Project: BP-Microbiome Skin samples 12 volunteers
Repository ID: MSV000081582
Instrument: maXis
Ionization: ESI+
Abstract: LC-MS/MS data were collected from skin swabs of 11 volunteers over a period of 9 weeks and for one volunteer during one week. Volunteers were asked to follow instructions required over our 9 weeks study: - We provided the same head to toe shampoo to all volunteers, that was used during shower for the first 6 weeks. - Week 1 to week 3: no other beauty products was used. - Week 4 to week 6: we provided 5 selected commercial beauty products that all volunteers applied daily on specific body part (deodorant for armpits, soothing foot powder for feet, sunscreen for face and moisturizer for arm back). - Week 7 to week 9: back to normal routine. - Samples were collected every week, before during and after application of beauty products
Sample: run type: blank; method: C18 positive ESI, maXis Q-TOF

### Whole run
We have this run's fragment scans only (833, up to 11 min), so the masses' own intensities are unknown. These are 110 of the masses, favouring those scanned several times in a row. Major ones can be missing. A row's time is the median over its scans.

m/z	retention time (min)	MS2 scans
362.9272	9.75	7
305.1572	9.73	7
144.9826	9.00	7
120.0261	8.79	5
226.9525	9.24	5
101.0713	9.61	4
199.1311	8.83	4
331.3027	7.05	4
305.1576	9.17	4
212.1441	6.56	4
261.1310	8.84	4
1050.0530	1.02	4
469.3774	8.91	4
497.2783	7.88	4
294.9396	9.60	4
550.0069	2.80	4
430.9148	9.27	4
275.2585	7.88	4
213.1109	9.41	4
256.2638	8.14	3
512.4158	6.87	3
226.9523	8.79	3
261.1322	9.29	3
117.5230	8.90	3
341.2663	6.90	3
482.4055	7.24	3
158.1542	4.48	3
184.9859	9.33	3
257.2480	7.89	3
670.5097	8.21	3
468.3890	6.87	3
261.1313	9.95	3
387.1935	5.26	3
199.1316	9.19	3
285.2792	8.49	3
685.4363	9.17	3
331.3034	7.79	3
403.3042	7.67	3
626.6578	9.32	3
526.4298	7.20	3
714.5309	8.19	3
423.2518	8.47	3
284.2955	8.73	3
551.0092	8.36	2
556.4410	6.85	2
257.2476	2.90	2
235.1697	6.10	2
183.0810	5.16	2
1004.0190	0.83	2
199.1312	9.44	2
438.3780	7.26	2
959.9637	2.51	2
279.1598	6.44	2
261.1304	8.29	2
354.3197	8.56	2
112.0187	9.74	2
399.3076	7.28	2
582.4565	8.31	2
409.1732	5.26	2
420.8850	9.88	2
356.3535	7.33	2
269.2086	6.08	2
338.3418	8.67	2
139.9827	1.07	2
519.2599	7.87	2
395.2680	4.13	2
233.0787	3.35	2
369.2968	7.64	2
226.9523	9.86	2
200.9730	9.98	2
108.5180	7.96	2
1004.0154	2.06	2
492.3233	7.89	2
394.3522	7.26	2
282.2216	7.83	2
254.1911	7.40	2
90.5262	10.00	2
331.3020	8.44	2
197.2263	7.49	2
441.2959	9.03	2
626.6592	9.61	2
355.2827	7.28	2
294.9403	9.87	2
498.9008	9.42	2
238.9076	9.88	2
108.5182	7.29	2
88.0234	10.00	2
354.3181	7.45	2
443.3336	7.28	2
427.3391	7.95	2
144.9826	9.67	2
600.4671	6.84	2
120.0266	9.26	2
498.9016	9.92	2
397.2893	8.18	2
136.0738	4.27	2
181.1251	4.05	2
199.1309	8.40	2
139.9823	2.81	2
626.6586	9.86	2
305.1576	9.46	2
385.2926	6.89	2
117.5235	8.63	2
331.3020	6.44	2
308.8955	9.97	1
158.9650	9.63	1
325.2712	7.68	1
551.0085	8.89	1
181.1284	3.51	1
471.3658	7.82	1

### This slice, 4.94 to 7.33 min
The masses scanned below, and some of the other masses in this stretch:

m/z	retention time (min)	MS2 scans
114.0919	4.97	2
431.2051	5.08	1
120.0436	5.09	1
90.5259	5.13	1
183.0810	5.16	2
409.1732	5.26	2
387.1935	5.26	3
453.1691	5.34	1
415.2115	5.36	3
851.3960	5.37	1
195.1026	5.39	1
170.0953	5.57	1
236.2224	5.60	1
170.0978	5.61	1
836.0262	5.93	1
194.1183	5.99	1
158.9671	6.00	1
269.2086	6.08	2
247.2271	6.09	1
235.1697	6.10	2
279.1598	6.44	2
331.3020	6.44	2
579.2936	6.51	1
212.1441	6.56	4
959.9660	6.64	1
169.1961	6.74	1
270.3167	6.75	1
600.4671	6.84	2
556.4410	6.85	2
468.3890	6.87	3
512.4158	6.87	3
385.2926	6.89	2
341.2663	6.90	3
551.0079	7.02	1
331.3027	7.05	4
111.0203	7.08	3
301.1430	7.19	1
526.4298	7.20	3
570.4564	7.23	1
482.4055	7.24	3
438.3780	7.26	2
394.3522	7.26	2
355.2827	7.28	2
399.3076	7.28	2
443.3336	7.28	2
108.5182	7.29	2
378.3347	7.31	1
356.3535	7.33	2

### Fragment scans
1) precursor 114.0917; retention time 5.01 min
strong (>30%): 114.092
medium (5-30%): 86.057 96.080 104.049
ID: C6H12NO+; most likely C6H11NO as [M+H]+. No structure assigned.

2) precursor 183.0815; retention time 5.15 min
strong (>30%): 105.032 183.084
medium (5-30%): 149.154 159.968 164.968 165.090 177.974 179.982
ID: Ion formula C13H11O+; adduct and structure open. This scan alone may not settle the call.

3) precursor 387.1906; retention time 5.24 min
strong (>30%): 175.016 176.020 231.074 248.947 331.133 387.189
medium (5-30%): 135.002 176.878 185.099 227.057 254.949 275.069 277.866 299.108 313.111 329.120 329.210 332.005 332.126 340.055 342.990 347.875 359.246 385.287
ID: Ion formula probably C21H27N2O5+. This scan alone may not settle the call. Some main peaks are unassigned, so the spectrum may be mixed.

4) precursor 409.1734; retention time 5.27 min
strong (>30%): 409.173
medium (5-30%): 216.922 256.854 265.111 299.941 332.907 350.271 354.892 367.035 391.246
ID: Ion formula probably C21H26N2NaO5+. This ion alone may not settle the call.

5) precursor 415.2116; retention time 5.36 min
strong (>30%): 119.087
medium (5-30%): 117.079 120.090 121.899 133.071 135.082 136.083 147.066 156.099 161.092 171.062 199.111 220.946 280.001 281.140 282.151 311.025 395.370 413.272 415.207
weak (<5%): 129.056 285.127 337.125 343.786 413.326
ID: C24H31O6+; most likely C24H30O6 as [M+H]+. No structure assigned.
Fragment ions: 415.207 precursor; 281.140 C15H21O5+ loss of C9H10O; 199.111 C14H15O+; 147.066 C6H11O4+; 135.082 C9H11O+; 129.056 C6H9O3+; 119.087 C9H11+

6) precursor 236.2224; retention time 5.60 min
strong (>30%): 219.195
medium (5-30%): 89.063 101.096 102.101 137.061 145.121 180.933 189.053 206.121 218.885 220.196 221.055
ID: Ion formula probably C12H30NO3+. This spectrum alone may not be enough to confirm it. Some main peaks are unassigned, so the spectrum may be mixed.

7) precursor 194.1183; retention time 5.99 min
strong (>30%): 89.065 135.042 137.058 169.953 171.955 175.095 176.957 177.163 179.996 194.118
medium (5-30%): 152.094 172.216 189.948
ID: Ion formula C11H16NO2+; adduct and structure open. This scan alone may not settle the call. Some main peaks are unassigned, so the spectrum may be mixed.

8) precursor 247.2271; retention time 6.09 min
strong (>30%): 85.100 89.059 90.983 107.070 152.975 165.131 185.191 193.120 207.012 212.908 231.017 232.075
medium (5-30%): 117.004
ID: No annotation.

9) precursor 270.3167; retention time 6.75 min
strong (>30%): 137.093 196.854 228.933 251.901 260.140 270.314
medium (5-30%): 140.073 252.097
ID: Ion formula probably C18H40N+. This scan alone may not settle the call. Some main peaks are unassigned, so the spectrum may be mixed.

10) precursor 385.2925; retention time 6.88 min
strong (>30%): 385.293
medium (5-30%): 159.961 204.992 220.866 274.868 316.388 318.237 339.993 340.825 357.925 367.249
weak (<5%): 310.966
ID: Ion formula C20H42NaO5+; adduct and structure open. This ion alone may not settle the call.

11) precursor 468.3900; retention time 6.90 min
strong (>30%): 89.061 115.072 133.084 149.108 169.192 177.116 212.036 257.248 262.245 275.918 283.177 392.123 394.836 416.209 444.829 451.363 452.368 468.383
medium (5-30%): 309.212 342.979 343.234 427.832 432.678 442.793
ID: Ion formula probably C24H54NO7+.

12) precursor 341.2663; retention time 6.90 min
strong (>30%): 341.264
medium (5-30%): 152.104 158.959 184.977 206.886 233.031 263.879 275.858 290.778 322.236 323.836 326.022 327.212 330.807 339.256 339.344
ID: Ion formula probably C18H38NaO4+. This ion alone may not settle the call. Some main peaks are unassigned, so the spectrum may be mixed.

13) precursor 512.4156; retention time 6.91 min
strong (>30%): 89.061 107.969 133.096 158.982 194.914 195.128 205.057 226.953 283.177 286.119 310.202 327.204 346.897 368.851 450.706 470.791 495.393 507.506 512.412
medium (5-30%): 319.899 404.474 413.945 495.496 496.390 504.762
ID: Ion formula probably C26H58NO8+. This scan alone may not settle the call. Some main peaks are unassigned, so the spectrum may be mixed.

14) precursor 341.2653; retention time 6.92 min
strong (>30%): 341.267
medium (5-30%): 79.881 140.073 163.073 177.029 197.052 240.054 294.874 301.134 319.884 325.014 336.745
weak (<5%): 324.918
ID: Ion formula probably C18H38NaO4+. This ion alone may not settle the call. Some main peaks are unassigned, so the spectrum may be mixed.

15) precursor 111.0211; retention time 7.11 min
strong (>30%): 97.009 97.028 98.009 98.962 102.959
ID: Ion formula probably C2H8O3P+. Some main peaks are unassigned, so the spectrum may be mixed.

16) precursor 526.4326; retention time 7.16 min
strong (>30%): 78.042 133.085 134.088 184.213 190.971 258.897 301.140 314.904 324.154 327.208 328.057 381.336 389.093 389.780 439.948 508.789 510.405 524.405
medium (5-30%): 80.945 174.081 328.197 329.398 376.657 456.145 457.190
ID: Ion formula probably C27H60NO8+. This scan alone may not settle the call. Some main peaks are unassigned, so the spectrum may be mixed.

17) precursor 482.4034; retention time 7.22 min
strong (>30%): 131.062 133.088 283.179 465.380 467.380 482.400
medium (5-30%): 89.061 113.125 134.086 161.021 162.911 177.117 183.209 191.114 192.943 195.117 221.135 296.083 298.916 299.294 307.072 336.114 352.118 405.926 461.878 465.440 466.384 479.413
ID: Ion formula C25H56NO7+; adduct and structure open. This scan alone may not settle the call. Some main peaks are unassigned, so the spectrum may be mixed.

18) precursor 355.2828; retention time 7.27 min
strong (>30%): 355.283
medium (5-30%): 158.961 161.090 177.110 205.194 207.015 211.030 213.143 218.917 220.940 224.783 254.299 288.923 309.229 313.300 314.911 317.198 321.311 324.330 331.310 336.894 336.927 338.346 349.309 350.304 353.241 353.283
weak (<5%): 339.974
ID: Ion formula probably C21H39O4+. This scan alone may not settle the call. Some main peaks are unassigned, so the spectrum may be mixed.

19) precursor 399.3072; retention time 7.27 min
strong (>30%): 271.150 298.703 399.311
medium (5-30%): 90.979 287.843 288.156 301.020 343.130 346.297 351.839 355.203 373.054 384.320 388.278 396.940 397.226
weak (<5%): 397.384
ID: Ion formula C21H44NaO5+; adduct and structure open. This ion alone may not settle the call. Some main peaks are unassigned, so the spectrum may be mixed.

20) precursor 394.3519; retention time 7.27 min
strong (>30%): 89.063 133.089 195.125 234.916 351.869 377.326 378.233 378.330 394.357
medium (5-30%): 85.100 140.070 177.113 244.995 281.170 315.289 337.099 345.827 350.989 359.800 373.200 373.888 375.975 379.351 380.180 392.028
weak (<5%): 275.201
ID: Ion formula C21H48NO5+; adduct and structure open. This scan alone may not settle the call. Some main peaks are unassigned, so the spectrum may be mixed.

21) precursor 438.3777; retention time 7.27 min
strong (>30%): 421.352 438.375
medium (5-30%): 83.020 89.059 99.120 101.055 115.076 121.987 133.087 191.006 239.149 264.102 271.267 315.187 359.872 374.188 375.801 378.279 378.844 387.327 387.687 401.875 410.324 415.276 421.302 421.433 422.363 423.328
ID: Ion formula C23H52NO6+; adduct and structure open. This scan alone may not settle the call. Some main peaks are unassigned, so the spectrum may be mixed.

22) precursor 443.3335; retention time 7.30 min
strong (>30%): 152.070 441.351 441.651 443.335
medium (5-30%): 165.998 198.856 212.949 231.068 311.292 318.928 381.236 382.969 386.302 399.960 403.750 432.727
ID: Ion formula probably C23H48NaO6+. This ion alone may not settle the call. Some main peaks are unassigned, so the spectrum may be mixed.

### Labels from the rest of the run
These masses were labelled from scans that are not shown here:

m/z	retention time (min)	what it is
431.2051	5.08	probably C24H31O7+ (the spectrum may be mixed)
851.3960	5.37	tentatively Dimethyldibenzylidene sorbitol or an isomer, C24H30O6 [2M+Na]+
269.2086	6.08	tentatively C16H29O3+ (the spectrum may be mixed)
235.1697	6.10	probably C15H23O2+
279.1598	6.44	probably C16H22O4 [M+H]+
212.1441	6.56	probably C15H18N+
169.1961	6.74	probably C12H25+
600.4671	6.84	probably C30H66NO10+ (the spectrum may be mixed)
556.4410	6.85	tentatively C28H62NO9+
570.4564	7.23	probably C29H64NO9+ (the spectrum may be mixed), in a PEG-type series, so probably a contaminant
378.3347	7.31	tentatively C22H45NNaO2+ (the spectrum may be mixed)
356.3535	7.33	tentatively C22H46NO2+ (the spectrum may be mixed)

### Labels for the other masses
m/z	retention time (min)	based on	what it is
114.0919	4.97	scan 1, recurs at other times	probably C6H11NO [M+H]+ (perhaps background, or a peak's tail)
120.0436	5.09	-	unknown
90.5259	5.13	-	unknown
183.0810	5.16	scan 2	probably C13H11O+
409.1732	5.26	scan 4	tentatively C21H26N2NaO5+
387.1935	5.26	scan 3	tentatively C21H27N2O5+ (the spectrum may be mixed)
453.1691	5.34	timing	probably [M+K]+ of the molecule that gives 851.3960 (tentatively Dimethyldibenzylidene sorbitol or an isomer)
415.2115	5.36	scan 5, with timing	probably [M+H]+ of the molecule that gives 851.3960 (tentatively Dimethyldibenzylidene sorbitol or an isomer)
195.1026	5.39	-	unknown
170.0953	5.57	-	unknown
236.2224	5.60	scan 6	tentatively C12H30NO3+ (the spectrum may be mixed)
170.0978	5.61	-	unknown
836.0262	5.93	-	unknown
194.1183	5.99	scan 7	probably C11H16NO2+ (the spectrum may be mixed)
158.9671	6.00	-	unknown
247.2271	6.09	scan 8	unknown
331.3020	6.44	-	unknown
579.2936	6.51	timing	probably [2M+Na]+ of the molecule that gives 279.1598 (C16H22O4)
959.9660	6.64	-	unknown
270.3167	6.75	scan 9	tentatively C18H40N+ (the spectrum may be mixed)
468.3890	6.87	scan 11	tentatively C24H54NO7+
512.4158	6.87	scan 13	tentatively C26H58NO8+ (the spectrum may be mixed)
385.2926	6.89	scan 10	probably C20H42NaO5+
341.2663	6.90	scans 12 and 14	tentatively C18H38NaO4+ (the spectrum may be mixed)
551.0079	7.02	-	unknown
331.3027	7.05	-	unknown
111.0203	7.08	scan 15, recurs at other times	tentatively C2H8O3P+ (the spectrum may be mixed) (perhaps background, or a peak's tail)
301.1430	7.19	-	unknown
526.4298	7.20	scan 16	tentatively C27H60NO8+ (the spectrum may be mixed), in a PEG-type series, so probably a contaminant
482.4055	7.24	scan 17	probably C25H56NO7+ (the spectrum may be mixed), in a PEG-type series, so probably a contaminant
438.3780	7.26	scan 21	probably C23H52NO6+ (the spectrum may be mixed), in a PEG-type series, so probably a contaminant
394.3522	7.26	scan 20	probably C21H48NO5+ (the spectrum may be mixed), in a PEG-type series, so probably a contaminant
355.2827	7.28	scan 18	tentatively C21H39O4+ (the spectrum may be mixed)
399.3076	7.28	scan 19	probably C21H44NaO5+ (the spectrum may be mixed)
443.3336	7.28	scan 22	tentatively C23H48NaO6+ (the spectrum may be mixed)
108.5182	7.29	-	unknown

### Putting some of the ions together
- At 5.37 min, 3 masses probably come from one molecule, tentatively Dimethyldibenzylidene sorbitol or an isomer (C24H30O6): 851.3960 [2M+Na]+, 415.2115 [M+H]+ and 453.1691 [M+K]+.
- At 6.44 min, 2 masses probably come from one molecule, C16H22O4: 279.1598 [M+H]+ and 579.2936 [2M+Na]+.